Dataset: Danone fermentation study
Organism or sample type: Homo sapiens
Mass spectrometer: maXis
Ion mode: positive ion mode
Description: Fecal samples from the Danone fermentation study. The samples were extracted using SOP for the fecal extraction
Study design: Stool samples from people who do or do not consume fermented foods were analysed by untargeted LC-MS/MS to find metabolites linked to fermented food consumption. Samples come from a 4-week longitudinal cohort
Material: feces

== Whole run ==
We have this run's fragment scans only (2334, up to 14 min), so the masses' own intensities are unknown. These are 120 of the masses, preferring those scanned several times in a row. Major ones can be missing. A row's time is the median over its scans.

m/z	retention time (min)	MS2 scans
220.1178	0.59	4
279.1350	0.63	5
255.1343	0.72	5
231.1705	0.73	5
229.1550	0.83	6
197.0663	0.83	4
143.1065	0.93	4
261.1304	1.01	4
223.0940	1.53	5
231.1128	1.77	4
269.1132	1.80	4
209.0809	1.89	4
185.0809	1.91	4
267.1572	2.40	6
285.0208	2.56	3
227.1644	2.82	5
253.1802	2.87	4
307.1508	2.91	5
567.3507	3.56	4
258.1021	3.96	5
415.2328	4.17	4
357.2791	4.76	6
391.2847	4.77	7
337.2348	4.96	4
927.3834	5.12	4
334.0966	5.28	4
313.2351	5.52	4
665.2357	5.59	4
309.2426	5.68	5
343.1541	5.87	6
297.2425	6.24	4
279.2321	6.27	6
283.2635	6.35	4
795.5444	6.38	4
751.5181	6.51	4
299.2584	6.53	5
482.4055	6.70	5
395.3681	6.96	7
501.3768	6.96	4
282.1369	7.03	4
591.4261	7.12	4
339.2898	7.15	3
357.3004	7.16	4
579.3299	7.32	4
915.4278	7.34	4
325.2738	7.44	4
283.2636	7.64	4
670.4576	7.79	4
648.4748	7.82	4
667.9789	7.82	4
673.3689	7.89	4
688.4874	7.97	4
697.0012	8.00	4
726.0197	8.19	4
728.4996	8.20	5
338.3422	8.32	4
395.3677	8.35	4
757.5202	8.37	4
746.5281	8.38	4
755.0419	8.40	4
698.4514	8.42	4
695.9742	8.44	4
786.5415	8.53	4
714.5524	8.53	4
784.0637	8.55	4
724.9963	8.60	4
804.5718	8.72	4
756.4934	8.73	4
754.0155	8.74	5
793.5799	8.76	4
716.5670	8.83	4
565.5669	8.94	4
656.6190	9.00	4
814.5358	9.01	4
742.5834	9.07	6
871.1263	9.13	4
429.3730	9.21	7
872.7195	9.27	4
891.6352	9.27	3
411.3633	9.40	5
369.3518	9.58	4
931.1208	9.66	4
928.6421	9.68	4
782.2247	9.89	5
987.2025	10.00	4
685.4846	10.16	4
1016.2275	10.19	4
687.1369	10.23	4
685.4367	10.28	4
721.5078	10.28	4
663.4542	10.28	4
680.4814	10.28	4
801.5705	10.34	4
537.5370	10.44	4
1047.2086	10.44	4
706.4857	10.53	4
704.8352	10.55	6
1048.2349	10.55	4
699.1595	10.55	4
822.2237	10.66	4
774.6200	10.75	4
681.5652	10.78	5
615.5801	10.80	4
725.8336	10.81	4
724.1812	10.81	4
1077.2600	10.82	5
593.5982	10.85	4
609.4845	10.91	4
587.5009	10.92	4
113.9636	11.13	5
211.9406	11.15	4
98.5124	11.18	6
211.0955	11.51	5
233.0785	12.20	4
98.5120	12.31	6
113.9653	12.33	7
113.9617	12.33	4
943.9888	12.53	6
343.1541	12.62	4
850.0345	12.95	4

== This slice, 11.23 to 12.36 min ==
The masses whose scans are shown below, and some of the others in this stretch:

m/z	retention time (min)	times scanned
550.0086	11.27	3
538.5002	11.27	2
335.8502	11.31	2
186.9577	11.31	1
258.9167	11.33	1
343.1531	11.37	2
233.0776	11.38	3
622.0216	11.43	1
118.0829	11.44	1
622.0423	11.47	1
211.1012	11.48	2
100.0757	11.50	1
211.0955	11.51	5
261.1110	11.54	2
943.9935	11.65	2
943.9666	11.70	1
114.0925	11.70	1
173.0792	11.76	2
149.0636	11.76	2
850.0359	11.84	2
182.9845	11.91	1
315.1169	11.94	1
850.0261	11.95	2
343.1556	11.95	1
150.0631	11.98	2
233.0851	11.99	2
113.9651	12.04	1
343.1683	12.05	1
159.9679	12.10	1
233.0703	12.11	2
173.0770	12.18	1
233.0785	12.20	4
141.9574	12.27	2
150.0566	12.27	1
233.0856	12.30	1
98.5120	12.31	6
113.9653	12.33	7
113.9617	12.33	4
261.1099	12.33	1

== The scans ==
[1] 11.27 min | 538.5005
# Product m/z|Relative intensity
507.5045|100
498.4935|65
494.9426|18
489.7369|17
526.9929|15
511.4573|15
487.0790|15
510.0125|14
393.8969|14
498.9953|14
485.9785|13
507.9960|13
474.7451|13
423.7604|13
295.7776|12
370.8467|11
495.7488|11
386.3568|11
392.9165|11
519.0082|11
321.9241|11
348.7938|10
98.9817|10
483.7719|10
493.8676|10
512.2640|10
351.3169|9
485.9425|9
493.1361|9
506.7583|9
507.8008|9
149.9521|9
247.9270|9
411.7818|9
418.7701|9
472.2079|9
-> Reads as inorganic or metal-containing ion. Confidence 0.65.

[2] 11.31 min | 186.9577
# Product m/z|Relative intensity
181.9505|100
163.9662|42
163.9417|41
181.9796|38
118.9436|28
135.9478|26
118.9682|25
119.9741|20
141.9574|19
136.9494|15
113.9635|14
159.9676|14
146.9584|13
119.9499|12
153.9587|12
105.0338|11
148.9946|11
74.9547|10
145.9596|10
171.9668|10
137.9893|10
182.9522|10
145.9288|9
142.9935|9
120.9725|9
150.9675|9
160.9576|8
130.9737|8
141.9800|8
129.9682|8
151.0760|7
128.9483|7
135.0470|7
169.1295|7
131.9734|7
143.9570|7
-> Reads as inorganic or metal-containing ion. Confidence 0.65.

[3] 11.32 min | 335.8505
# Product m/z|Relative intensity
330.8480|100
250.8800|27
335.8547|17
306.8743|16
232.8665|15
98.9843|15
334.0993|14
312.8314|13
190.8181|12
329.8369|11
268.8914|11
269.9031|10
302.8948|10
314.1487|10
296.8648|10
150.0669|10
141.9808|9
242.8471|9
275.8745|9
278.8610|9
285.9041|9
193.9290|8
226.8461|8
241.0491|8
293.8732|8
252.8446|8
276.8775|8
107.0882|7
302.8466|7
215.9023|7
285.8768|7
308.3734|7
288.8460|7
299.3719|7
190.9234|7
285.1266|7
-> Reads as inorganic or metal-containing ion. Confidence 0.65.

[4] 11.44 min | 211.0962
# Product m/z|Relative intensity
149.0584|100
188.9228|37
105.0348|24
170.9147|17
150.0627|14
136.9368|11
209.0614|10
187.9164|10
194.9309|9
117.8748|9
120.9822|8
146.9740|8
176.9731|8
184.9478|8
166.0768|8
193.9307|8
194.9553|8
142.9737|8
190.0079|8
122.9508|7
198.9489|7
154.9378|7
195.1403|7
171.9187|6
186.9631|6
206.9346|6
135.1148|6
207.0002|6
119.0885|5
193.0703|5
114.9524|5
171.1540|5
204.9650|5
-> Composition C11H15O4+; not identified further. A better scan would help confirm this.

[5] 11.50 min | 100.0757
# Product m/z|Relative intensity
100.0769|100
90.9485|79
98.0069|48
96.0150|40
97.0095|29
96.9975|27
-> Composition C5H10NO+; not identified further.

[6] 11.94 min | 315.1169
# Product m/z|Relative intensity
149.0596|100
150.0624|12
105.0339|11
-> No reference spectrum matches. Formula candidates: C17H19N2O2S+ 0.12.

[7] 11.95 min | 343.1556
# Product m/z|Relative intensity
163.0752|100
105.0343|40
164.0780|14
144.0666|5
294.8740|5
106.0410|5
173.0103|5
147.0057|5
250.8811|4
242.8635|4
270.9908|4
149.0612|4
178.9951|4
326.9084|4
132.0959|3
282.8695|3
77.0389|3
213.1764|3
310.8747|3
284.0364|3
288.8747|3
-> Likely Di(propylene glycol) dibenzoate, CC(COCC(C)OC(=O)c1ccccc1)OC(=O)c1ccccc1 or a close isomer (C20H22O5, [M+H]+). A better scan would help confirm this. Confidence 0.71.
Peak assignments: m/z 105.0343 C7H5O+; m/z 163.0752 C10H11O2+
Candidates for C20H22O5 [M+H]+, with the chance of each: 0.35 Di(propylene glycol) dibenzoate, CC(COCC(C)OC(=O)c1ccccc1)OC(=O)c1ccccc1; 0.08 2-(2-benzoyloxypropoxy)propyl benzoate, CC(COC(=O)c1ccccc1)OCC(C)OC(=O)c1ccccc1; 0.07 3-(3-benzoyloxypropoxy)propyl benzoate, O=C(OCCCOCCCOC(=O)c1ccccc1)c1ccccc1; 0.06 2-(1-benzoyloxypropan-2-yloxy)propyl benzoate, CC(COC(=O)c1ccccc1)OC(C)COC(=O)c1ccccc1; 0.44 none of these

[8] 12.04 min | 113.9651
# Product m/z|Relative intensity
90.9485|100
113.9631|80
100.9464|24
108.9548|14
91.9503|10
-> Likely iron adduct ion: FeC2H4NO+. Confidence 0.96.

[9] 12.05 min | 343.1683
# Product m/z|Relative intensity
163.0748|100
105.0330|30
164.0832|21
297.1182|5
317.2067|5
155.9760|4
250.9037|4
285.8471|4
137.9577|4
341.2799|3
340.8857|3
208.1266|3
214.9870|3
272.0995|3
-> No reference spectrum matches. Formula candidates: C24H23O2+ 0.16.

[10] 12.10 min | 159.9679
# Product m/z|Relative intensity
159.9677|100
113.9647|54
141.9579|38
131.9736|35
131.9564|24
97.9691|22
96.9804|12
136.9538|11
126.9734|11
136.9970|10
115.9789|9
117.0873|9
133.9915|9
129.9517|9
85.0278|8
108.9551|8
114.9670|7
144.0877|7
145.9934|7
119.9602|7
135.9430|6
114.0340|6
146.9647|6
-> Reads as inorganic or metal-containing ion. Confidence 0.65.

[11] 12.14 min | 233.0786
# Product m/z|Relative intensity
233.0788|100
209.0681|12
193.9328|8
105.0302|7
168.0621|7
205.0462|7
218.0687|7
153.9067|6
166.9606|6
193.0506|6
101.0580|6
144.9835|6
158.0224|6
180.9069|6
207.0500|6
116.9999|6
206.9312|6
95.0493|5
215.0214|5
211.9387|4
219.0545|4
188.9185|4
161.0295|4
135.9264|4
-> Ion formula probably C11H14NaO4+. A better scan would help confirm this.

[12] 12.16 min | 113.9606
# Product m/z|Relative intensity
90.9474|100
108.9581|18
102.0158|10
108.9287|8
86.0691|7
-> Reads as inorganic or metal-containing ion. Confidence 0.80.

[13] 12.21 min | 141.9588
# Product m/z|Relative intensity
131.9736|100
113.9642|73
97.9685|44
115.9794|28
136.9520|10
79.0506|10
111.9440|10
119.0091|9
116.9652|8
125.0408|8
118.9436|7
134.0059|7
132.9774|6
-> Reads as inorganic or metal-containing ion. Confidence 0.80.

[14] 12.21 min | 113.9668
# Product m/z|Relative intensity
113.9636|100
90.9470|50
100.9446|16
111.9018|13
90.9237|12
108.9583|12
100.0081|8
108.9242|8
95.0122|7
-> Reads as inorganic or metal-containing ion. A better scan would help confirm this. Confidence 0.67.

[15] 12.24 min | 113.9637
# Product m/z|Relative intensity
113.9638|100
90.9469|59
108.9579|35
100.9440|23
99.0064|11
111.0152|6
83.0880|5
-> Reads as inorganic or metal-containing ion. Confidence 0.80.

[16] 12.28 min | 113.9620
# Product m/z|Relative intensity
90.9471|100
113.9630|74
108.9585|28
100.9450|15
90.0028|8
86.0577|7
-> Reads as inorganic or metal-containing ion. A better scan would help confirm this. Confidence 0.58.

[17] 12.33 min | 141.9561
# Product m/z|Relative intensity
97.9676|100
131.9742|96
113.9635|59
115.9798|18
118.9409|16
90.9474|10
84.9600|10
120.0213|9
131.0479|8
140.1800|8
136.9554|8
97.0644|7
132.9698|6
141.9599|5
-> Reads as inorganic or metal-containing ion. Confidence 0.80.

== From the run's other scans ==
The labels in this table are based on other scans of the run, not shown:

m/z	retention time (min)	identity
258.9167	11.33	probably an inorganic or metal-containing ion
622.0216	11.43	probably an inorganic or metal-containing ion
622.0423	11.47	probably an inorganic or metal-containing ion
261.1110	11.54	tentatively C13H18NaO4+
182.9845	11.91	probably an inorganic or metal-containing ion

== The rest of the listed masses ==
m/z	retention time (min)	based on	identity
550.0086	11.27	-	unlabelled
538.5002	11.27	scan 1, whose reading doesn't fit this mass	unlabelled
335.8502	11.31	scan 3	probably an inorganic or metal-containing ion
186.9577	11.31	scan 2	probably an inorganic or metal-containing ion
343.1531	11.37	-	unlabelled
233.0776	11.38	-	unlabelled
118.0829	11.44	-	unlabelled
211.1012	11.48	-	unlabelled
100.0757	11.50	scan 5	probably C5H10NO+
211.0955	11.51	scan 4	probably C11H15O4+
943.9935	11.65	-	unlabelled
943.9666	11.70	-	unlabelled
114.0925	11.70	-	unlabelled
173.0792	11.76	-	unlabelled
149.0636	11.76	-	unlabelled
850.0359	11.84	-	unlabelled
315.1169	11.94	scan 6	unlabelled
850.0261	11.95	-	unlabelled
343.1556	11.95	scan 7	likely Di(propylene glycol) dibenzoate or an isomer, C20H22O5 [M+H]+, usually a lab contaminant
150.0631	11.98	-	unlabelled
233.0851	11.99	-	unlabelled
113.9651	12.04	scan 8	probably an iron adduct ion
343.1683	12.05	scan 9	unlabelled
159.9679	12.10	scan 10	probably an inorganic or metal-containing ion
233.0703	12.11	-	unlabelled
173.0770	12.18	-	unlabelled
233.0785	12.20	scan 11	tentatively C11H14NaO4+
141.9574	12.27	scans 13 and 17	probably an inorganic or metal-containing ion
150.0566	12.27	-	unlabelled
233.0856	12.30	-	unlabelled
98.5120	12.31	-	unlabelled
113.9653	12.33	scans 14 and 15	probably an inorganic or metal-containing ion
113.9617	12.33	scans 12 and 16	probably an inorganic or metal-containing ion
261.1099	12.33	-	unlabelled